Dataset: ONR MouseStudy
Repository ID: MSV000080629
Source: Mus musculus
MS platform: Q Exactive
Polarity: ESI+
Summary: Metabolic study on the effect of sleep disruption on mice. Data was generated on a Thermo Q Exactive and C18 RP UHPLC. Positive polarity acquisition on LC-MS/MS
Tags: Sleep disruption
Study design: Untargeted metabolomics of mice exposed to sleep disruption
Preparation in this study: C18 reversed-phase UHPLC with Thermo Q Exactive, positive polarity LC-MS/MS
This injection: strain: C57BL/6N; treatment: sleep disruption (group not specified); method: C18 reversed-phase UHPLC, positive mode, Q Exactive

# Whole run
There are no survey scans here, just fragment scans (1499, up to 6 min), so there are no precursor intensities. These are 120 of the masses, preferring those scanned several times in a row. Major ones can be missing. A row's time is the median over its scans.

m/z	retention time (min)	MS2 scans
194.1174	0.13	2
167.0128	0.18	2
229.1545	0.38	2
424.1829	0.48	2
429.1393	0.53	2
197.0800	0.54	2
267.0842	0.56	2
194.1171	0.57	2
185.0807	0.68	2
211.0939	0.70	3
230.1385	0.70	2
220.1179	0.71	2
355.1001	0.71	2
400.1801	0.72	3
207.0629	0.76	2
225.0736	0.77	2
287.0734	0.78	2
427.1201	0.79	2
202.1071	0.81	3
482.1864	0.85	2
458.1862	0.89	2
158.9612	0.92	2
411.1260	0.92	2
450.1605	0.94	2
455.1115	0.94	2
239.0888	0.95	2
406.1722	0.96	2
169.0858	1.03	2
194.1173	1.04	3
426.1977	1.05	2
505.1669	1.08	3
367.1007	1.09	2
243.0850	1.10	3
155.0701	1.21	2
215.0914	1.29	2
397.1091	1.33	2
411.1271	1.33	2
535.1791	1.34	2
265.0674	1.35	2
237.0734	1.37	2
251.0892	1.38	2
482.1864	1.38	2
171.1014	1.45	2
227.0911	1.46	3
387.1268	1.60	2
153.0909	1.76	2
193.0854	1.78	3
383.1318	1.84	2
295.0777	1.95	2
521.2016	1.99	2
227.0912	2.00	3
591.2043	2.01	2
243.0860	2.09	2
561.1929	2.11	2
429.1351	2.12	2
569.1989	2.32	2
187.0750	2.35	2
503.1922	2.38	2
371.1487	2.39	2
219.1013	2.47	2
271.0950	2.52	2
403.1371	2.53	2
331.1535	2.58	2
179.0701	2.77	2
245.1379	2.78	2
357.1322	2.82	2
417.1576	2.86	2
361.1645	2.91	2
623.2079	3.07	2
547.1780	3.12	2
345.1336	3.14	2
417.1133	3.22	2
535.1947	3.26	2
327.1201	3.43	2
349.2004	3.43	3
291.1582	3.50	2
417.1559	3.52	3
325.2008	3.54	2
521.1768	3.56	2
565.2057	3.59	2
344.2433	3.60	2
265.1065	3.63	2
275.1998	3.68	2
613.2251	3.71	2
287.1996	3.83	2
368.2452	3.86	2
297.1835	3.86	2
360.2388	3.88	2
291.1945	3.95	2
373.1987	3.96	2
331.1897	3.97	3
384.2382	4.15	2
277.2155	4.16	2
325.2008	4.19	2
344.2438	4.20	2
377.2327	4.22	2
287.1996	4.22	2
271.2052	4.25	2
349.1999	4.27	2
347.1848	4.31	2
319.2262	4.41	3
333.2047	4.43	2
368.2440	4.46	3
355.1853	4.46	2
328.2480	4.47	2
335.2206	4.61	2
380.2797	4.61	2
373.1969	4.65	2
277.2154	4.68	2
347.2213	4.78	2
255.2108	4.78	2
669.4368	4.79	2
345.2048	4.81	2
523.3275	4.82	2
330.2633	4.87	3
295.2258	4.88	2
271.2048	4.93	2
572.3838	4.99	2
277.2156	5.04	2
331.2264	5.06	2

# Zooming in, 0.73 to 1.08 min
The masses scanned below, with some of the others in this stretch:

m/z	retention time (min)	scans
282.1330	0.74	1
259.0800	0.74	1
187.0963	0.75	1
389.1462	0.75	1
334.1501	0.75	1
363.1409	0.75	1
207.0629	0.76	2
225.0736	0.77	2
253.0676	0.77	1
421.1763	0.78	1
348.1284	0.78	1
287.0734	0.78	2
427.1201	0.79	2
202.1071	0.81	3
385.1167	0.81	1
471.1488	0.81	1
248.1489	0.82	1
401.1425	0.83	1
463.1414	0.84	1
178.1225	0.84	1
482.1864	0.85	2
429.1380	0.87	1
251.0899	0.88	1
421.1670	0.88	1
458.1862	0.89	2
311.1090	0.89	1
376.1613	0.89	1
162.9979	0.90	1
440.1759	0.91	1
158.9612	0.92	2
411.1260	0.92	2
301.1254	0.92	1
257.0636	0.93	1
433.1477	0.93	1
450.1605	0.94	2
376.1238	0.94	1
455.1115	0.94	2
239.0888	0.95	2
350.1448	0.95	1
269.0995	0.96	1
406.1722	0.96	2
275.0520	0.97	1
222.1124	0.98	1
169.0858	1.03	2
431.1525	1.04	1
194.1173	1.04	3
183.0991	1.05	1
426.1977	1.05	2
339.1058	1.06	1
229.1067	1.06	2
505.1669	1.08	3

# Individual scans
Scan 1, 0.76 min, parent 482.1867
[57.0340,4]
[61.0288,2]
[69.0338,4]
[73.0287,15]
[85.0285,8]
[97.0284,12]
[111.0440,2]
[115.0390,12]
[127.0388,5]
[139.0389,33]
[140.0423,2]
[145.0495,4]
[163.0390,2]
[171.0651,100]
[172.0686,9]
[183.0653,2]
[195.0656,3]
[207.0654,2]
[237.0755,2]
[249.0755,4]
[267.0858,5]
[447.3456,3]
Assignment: Likely formula C19H28O13 ([M+NH4]+, ion C19H32NO13+). Likely class: Organooxygen compounds.
Peak assignments:
  57.0340 = C3H5O+
  69.0338 = C4H5O+
  73.0287 = C3H5O2+
  85.0285 = C4H5O2+
  97.0284 = C5H5O2+
  115.0390 = C5H7O3+
  127.0388 = C6H7O3+
  139.0389 = C7H7O3+
  171.0651 = C8H11O4+
Ranked candidates for C19H28O13 [M+NH4]+:
  COc1cc(OC2OC(COC3OCC(O)C(O)C3O)C(O)C(O)C2O)cc(OC)c1O (in silico) (15%)
  COc1cc(O)cc(OC)c1OC1OC(COC2OCC(O)C(O)C2O)C(O)C(O)C1O (8%)
  other (77%)

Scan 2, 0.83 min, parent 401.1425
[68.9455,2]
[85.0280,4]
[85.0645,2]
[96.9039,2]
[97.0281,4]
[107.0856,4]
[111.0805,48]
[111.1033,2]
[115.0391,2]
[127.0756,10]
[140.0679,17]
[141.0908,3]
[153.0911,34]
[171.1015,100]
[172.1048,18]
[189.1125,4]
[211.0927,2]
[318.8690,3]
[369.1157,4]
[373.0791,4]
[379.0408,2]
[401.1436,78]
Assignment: Fragments with one fitting formula: 127.0756 C7H11O2+, 111.0805 C7H11O+.

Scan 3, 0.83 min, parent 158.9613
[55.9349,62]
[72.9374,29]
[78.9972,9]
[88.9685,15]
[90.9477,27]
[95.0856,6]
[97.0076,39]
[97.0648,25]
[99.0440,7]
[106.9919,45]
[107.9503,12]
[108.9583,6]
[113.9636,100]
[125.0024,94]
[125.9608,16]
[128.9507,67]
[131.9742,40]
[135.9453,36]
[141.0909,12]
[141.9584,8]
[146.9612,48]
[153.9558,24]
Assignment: Reads as salt cluster ion.

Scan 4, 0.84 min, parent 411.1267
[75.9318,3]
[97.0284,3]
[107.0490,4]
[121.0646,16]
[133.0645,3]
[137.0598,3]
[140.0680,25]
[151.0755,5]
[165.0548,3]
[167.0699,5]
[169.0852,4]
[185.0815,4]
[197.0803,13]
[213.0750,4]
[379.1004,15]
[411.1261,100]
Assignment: Likely formula C17H24O10 ([M+Na]+, ion C17H24NaO10+). This ion alone may not settle the call.
Peak assignments:
  97.0284 = C5H5O2+
  107.0490 = C7H7O+
  133.0645 = C9H9O+
  151.0755 = C9H11O2+
  165.0548 = C9H9O3+
  167.0699 = C9H11O3+
  169.0852 = C9H13O3+
  185.0815 = C9H13O4+
  197.0803 = C10H13O4+
  213.0750 = C10H13O5+
  379.1004 = C16H20NaO9+ (loss of CH4O)
  411.1261 = C17H24NaO10+ precursor

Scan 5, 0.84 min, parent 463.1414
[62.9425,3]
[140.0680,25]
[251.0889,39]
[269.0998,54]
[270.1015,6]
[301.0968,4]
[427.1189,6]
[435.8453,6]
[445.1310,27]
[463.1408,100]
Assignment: Ion formula C17H28NaO13+; adduct and structure open.
Peak assignments:
  251.0889 = C11H16NaO5+
  269.0998 = C11H18NaO6+
  445.1310 = C17H26NaO12+ (loss of H2O)
  463.1408 = C17H28NaO13+ precursor

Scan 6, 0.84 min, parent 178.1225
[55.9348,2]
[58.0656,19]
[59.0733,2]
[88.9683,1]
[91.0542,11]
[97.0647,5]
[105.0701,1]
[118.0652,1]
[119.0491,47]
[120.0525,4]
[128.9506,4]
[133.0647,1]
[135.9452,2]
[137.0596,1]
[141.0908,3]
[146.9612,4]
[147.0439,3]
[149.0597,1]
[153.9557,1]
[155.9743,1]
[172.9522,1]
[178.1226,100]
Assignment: Ion formula C11H16NO+; adduct and structure open.
Peak assignments:
  58.0656 = C3H8N+
  91.0542 = C7H7+ (loss of C4H9NO)
  97.0647 = C6H9O+ (loss of C5H7N)
  119.0491 = C8H7O+ (loss of C3H9N)
  178.1226 = C11H16NO+ precursor
Ranked candidates for C11H16NO [M]+:
  (3-formylphenyl)methyl-trimethylazanium, C[N+](C)(C)Cc1cccc(C=O)c1 (34%)
  (2-formylphenyl)methyl-trimethylazanium, C[N+](C)(C)Cc1ccccc1C=O (27%)
  trimethyl(phenacyl)azanium, C[N+](C)(C)CC(=O)c1ccccc1 (16%)
  (4-formylphenyl)methyl-trimethylazanium, C[N+](C)(C)Cc1ccc(C=O)cc1 (4%)
  other (19%)

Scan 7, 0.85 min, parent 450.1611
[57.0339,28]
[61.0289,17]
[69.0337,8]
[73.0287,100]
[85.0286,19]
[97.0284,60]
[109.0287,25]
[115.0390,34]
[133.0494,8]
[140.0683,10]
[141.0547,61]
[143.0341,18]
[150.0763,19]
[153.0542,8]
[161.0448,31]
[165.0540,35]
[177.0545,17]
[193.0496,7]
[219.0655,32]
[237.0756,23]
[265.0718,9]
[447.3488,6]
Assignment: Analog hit: 2-(4-Hydroxy-3-methoxyphenoxy)-6-[(3,4,5-trihydroxyoxan-2-yl)oxymethyl]oxane-3,4,5-triol | COc1cc(OC2OC(COC3OCC(O)C(O)C3O)C(O)C(O)C2O)ccc1O | [M+NH4]+ | delta -2.0157 | -H2. That gives C18H24O12 ([M+NH4]+). The formula is firmer than the structure.
Peak assignments:
  57.0339 = C3H5O+
  61.0289 = C2H5O2+
  69.0337 = C4H5O+
  73.0287 = C3H5O2+
  85.0286 = C4H5O2+
  97.0284 = C5H5O2+
  109.0287 = C6H5O2+
  115.0390 = C5H7O3+
  133.0494 = C5H9O4+
  141.0547 = C7H9O3+
  143.0341 = C6H7O4+
  150.0763 = C5H12NO4+
  153.0542 = C8H9O3+
  161.0448 = C6H9O5+
  165.0540 = C9H9O3+
  177.0545 = C10H9O3+
  219.0655 = C12H11O4+
  237.0756 = C12H13O5+

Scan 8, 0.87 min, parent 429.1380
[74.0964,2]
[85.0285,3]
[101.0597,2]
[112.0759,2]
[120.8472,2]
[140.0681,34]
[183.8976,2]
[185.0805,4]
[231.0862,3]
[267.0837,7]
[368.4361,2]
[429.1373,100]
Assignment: Fragments with one fitting formula: 112.0759 C6H10NO+, 101.0597 C5H9O2+, 85.0285 C4H5O2+, 74.0964 C4H12N+.

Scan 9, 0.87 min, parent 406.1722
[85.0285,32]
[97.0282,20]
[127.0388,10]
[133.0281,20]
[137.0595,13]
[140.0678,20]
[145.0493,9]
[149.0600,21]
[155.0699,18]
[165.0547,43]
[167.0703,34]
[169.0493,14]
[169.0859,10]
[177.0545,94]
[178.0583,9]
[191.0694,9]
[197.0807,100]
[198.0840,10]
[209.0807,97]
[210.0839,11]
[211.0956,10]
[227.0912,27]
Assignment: Appears at about the same time as scan 4, and the two masses fit one molecule, C17H24O10, as [M+Na]+ there and [M+NH4]+ here. That would make the ion C17H28NO10+.
Peak assignments:
  85.0285 = C4H5O2+
  97.0282 = C5H5O2+
  127.0388 = C6H7O3+
  133.0281 = C8H5O2+
  145.0493 = C6H9O4+
  149.0600 = C9H9O2+
  155.0699 = C8H11O3+
  165.0547 = C9H9O3+
  167.0703 = C9H11O3+
  169.0493 = C8H9O4+
  169.0859 = C9H13O3+
  177.0545 = C10H9O3+
  191.0694 = C11H11O3+
  197.0807 = C10H13O4+
  209.0807 = C11H13O4+
  211.0956 = C11H15O4+
  227.0912 = C11H15O5+
Ranked candidates for C17H24O10 [M+NH4]+:
  COc1cc(C2OC3C(OC2CO)OC(CO)C(O)C3O)cc(OC)c1O (6%)
  COc1ccc(C2OC3C(OC2CO)OC(CO)C(O)C3O)c(OC)c1O (6%)
  other (88%)

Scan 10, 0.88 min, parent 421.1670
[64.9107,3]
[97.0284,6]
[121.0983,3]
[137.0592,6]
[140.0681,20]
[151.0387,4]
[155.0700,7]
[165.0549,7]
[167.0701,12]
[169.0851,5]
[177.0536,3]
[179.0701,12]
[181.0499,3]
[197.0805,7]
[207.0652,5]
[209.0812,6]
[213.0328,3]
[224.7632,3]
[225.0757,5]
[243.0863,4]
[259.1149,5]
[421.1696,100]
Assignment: Losses from the precursor: C6H10O5 to 259.1149. Fragments with one fitting formula: 97.0284 C5H5O2+.

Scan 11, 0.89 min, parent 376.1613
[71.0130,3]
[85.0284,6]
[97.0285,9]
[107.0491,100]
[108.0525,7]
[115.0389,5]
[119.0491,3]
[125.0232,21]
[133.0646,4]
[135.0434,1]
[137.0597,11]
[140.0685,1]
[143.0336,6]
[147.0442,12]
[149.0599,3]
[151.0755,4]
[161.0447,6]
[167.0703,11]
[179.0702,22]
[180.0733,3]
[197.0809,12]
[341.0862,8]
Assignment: Best ion formula, uncertain: C16H26NO9+. This scan alone may not settle the call.
Peak assignments:
  85.0284 = C4H5O2+
  97.0285 = C5H5O2+
  107.0491 = C7H7O+
  115.0389 = C5H7O3+
  125.0232 = C6H5O3+
  143.0336 = C6H7O4+
  147.0442 = C9H7O2+
  151.0755 = C9H11O2+
  161.0447 = C6H9O5+
  167.0703 = C9H11O3+
  179.0702 = C10H11O3+
  197.0809 = C10H13O4+

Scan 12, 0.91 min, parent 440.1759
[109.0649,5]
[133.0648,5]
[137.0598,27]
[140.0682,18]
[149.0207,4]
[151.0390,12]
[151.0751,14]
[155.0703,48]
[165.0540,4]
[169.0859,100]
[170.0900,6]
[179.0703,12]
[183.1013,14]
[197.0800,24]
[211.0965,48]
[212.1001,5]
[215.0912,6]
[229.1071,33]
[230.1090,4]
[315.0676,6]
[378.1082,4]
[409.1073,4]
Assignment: Best ion formula, uncertain: C17H30NO12+.
Peak assignments:
  109.0649 = C7H9O+
  133.0648 = C9H9O+
  151.0390 = C8H7O3+
  151.0751 = C9H11O2+
  155.0703 = C8H11O3+
  165.0540 = C9H9O3+
  169.0859 = C9H13O3+
  179.0703 = C10H11O3+
  183.1013 = C10H15O3+
  197.0800 = C10H13O4+
  211.0965 = C11H15O4+
  215.0912 = C10H15O5+
  229.1071 = C11H17O5+

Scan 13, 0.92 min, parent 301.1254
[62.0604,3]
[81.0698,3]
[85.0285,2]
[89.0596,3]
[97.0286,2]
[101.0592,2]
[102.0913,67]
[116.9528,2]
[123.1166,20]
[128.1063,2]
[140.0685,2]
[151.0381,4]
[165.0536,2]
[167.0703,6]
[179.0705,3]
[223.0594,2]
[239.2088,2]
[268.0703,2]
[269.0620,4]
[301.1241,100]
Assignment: Ion formula C12H22NaO7+; adduct and structure open. This ion alone may not settle the call.

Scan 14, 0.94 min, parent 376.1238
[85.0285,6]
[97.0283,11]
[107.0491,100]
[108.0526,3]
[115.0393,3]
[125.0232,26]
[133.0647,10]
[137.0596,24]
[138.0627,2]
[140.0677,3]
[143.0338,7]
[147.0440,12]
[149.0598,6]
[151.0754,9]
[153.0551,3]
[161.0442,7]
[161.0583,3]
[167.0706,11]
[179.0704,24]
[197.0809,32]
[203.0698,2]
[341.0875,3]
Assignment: Likely formula C15H18O10 ([M+NH4]+, ion C15H22NO10+).
Peak assignments:
  85.0285 = C4H5O2+
  97.0283 = C5H5O2+
  107.0491 = C7H7O+
  125.0232 = C6H5O3+
  133.0647 = C9H9O+
  143.0338 = C6H7O4+
  147.0440 = C9H7O2+
  149.0598 = C9H9O2+
  151.0754 = C9H11O2+
  161.0442 = C6H9O5+
  167.0706 = C9H11O3+
  179.0704 = C10H11O3+
  197.0809 = C10H13O4+

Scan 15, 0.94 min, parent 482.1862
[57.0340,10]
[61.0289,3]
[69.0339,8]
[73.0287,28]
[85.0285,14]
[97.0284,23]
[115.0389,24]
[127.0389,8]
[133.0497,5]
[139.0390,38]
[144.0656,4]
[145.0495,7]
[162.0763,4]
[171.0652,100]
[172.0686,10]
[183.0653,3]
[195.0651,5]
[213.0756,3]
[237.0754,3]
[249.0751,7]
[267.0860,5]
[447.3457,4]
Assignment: Likely formula C19H28O13 ([M+NH4]+, ion C19H32NO13+). Likely class: Organooxygen compounds.
Peak assignments:
  57.0340 = C3H5O+
  69.0339 = C4H5O+
  73.0287 = C3H5O2+
  85.0285 = C4H5O2+
  97.0284 = C5H5O2+
  115.0389 = C5H7O3+
  127.0389 = C6H7O3+
  133.0497 = C5H9O4+
  139.0390 = C7H7O3+
  145.0495 = C6H9O4+
  171.0652 = C8H11O4+
  195.0651 = C10H11O4+
  249.0751 = C13H13O5+
Ranked candidates for C19H28O13 [M+NH4]+:
  COc1cc(OC2OC(COC3OCC(O)C(O)C3O)C(O)C(O)C2O)cc(OC)c1O (in silico) (15%)
  COc1cc(O)cc(OC)c1OC1OC(COC2OCC(O)C(O)C2O)C(O)C(O)C1O (8%)
  other (77%)

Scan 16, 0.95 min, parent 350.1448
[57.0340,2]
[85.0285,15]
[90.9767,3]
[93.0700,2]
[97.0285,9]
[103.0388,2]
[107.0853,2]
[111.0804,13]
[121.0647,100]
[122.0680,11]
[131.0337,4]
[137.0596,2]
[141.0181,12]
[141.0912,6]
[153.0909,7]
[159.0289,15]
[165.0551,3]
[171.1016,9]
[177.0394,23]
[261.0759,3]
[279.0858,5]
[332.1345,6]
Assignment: Likely formula C14H20O9 ([M+NH4]+, ion C14H24NO9+).
Peak assignments:
  85.0285 = C4H5O2+
  97.0285 = C5H5O2+
  111.0804 = C7H11O+
  131.0337 = C5H7O4+
  141.0181 = C6H5O4+
  141.0912 = C8H13O2+
  153.0909 = C9H13O2+
  159.0289 = C6H7O5+
  171.1016 = C9H15O3+
  177.0394 = C6H9O6+
  279.0858 = C14H15O6+
  332.1345 = C14H22NO8+ (loss of H2O)

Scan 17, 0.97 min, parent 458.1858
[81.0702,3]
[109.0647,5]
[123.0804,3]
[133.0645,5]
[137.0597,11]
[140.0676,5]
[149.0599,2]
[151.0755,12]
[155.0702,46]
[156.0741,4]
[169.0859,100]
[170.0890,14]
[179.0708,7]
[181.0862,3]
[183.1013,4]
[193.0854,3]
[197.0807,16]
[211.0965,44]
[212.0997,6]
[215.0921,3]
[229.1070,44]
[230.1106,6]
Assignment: Best ion formula, uncertain: C17H32NO13+.
Peak assignments:
  109.0647 = C7H9O+
  133.0645 = C9H9O+
  151.0755 = C9H11O2+
  155.0702 = C8H11O3+
  169.0859 = C9H13O3+
  179.0708 = C10H11O3+
  183.1013 = C10H15O3+
  197.0807 = C10H13O4+
  211.0965 = C11H15O4+
  229.1070 = C11H17O5+

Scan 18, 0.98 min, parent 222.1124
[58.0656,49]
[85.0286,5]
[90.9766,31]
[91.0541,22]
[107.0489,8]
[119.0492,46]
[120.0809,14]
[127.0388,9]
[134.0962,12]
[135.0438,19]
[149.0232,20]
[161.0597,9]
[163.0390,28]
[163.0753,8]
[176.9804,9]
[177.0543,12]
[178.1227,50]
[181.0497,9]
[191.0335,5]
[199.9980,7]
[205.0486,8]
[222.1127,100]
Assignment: Ion formula C12H16NO3+; adduct and structure open.
Peak assignments:
  58.0656 = C3H8N+
  85.0286 = C4H5O2+
  91.0541 = C7H7+
  107.0489 = C7H7O+
  119.0492 = C8H7O+
  120.0809 = C8H10N+
  127.0388 = C6H7O3+ (loss of C6H9N)
  134.0962 = C9H12N+ (loss of C3H4O3)
  135.0438 = C8H7O2+ (loss of C4H9NO)
  149.0232 = C8H5O3+ (loss of C4H11N)
  161.0597 = C10H9O2+ (loss of C2H7NO)
  163.0390 = C9H7O3+ (loss of C3H9N)
  163.0753 = C10H11O2+ (loss of C2H5NO)
  177.0543 = C10H9O3+ (loss of C2H7N)
  178.1227 = C11H16NO+ (loss of CO2)
  222.1127 = C12H16NO3+ precursor
Ranked candidates for C12H16NO3 [M]+:
  C[N+](C)(C)CC(=O)c1ccc(C(=O)O)cc1 (in silico) (9%)
  C[N+](C)(C)C(C(=O)O)C(=O)c1ccccc1 (in silico) (7%)
  other (84%)

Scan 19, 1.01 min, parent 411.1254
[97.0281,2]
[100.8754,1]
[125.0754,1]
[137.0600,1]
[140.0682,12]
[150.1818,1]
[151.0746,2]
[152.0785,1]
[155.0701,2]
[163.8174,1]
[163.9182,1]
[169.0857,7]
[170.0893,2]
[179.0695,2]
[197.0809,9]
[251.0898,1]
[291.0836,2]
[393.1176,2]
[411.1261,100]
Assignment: Best ion formula, uncertain: C17H24NaO10+.
Peak assignments:
  97.0281 = C5H5O2+
  151.0746 = C9H11O2+
  155.0701 = C8H11O3+
  169.0857 = C9H13O3+
  179.0695 = C10H11O3+
  197.0809 = C10H13O4+
  251.0898 = C11H16NaO5+
  291.0836 = C13H16NaO6+
  411.1261 = C17H24NaO10+ precursor

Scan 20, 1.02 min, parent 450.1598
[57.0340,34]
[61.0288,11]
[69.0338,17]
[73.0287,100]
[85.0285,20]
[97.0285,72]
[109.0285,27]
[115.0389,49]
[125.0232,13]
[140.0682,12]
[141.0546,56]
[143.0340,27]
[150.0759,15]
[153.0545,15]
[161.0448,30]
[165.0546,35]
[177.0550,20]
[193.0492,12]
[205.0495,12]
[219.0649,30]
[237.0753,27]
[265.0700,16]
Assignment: Level 3: related to the [M+NH4]+ ion of 2-(4-Hydroxy-3-methoxyphenoxy)-6-[(3,4,5-trihydroxyoxan-2-yl)oxymethyl]oxane-3,4,5-triol, COc1cc(OC2OC(COC3OCC(O)C(O)C3O)C(O)C(O)C2O)ccc1O, with -H2 (-2.0157 Da). Ion C18H28NO12+, neutral C18H24O12. The formula is firmer than the structure.
Peak assignments:
  57.0340 = C3H5O+
  61.0288 = C2H5O2+
  69.0338 = C4H5O+
  73.0287 = C3H5O2+
  85.0285 = C4H5O2+
  97.0285 = C5H5O2+
  109.0285 = C6H5O2+
  115.0389 = C5H7O3+
  125.0232 = C6H5O3+
  141.0546 = C7H9O3+
  143.0340 = C6H7O4+
  150.0759 = C5H12NO4+
  153.0545 = C8H9O3+
  161.0448 = C6H9O5+
  165.0546 = C9H9O3+
  177.0550 = C10H9O3+
  205.0495 = C11H9O4+
  219.0649 = C12H11O4+
  237.0753 = C12H13O5+

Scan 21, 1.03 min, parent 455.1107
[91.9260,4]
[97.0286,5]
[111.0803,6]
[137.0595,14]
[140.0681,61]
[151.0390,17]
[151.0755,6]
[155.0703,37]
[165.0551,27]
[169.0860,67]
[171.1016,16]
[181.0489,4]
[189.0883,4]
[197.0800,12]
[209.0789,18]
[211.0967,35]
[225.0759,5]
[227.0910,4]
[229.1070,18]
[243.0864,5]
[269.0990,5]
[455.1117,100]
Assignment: Fragments with one fitting formula: 171.1016 C9H15O3+, 155.0703 C8H11O3+, 97.0286 C5H5O2+.

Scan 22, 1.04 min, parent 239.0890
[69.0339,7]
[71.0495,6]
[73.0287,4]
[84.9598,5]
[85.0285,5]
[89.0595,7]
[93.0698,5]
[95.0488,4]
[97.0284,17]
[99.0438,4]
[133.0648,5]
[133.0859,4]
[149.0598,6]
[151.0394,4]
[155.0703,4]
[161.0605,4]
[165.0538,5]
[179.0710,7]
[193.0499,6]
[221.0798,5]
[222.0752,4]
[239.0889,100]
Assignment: Ion formula C10H16NaO5+; adduct and structure open. This ion alone may not settle the call.
Peak assignments:
  69.0339 = C4H5O+
  71.0495 = C4H7O+
  73.0287 = C3H5O2+
  85.0285 = C4H5O2+
  89.0595 = C4H9O2+
  93.0698 = C7H9+
  95.0488 = C6H7O+
  97.0284 = C5H5O2+
  99.0438 = C5H7O2+
  133.0648 = C9H9O+
  133.0859 = C6H13O3+
  149.0598 = C9H9O2+
  151.0394 = C8H7O3+
  155.0703 = C8H11O3+ (loss of C2H5NaO2)
  161.0605 = C10H9O2+
  165.0538 = C9H9O3+
  179.0710 = C10H11O3+
  239.0889 = C10H16NaO5+ precursor

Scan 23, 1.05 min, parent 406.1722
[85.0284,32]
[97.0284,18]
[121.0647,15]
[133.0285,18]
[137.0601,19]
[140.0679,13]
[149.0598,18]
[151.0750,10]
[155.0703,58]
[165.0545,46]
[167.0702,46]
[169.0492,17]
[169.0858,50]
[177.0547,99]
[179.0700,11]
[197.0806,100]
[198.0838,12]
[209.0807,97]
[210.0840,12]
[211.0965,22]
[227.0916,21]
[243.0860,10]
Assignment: This mass peaks at the same time as that of scan 4, and the two masses fit one molecule, C17H24O10, as [M+Na]+ there and [M+NH4]+ here. So this ion is probably C17H28NO10+.
Peak assignments:
  85.0284 = C4H5O2+
  97.0284 = C5H5O2+
  133.0285 = C8H5O2+
  149.0598 = C9H9O2+
  151.0750 = C9H11O2+
  155.0703 = C8H11O3+
  165.0545 = C9H9O3+
  167.0702 = C9H11O3+
  169.0492 = C8H9O4+
  169.0858 = C9H13O3+
  177.0547 = C10H9O3+
  179.0700 = C10H11O3+
  197.0806 = C10H13O4+
  209.0807 = C11H13O4+
  211.0965 = C11H15O4+
  227.0916 = C11H15O5+
  243.0860 = C11H15O6+
Ranked candidates for C17H24O10 [M+NH4]+:
  COc1cc(C2OC3C(OC2CO)OC(CO)C(O)C3O)cc(OC)c1O (6%)
  COc1ccc(C2OC3C(OC2CO)OC(CO)C(O)C3O)c(OC)c1O (6%)
  other (88%)

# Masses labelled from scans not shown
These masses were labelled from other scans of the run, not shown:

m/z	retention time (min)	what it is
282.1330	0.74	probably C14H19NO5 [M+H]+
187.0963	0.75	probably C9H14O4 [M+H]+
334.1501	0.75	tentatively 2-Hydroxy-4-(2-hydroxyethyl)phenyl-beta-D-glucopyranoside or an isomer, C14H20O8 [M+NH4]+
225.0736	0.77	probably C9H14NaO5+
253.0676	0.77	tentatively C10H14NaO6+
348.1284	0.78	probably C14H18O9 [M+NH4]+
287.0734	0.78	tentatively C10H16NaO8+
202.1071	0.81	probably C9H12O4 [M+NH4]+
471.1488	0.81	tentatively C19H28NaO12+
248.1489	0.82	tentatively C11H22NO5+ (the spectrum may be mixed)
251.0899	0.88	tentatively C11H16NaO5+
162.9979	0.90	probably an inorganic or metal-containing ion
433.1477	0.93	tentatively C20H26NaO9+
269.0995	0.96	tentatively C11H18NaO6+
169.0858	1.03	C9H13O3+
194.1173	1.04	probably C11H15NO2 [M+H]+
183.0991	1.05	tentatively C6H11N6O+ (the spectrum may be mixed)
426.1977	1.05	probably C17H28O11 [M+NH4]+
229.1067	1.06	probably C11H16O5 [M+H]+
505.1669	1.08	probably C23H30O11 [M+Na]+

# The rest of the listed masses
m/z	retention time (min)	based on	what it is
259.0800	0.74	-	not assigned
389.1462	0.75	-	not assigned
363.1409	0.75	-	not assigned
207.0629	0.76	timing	probably [M+Na]+ of the molecule that gives 202.1071 (C9H12O4)
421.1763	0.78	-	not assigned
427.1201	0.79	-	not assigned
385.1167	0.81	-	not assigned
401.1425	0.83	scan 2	not assigned
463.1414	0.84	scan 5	C17H28NaO13+
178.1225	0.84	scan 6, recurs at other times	C11H16NO+ (perhaps background, or a peak's tail)
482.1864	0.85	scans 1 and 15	probably C19H28O13 [M+NH4]+
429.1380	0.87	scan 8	not assigned
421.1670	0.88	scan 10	not assigned
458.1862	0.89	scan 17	tentatively C17H32NO13+
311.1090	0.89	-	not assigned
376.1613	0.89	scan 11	tentatively C16H26NO9+
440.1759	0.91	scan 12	tentatively C17H30NO12+
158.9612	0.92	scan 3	probably a salt cluster ion
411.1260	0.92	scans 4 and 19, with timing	probably [M+Na]+ of the molecule that gives 406.1722 (C17H24O10)
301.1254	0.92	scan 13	probably C12H22NaO7+
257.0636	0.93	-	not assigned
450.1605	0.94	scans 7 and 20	probably C18H24O12 [M+NH4]+
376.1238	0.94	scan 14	probably C15H18O10 [M+NH4]+
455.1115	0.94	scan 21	not assigned
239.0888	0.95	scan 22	probably C10H16NaO5+
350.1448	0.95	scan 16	probably C14H20O9 [M+NH4]+
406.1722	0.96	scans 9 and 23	probably C17H24O10 [M+NH4]+
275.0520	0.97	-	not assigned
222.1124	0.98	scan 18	C12H16NO3+
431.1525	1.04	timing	probably [M+Na]+ of the molecule that gives 426.1977 (C17H28O11)
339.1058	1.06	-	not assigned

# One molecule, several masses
- At 0.81 min, 2 masses probably come from one molecule, C9H12O4: 202.1071 [M+NH4]+ and 207.0629 [M+Na]+.
- At 0.96 min, 2 masses probably come from one molecule, C17H24O10: 406.1722 [M+NH4]+ and 411.1260 [M+Na]+.
- At 1.05 min, 2 masses probably come from one molecule, C17H28O11: 426.1977 [M+NH4]+ and 431.1525 [M+Na]+.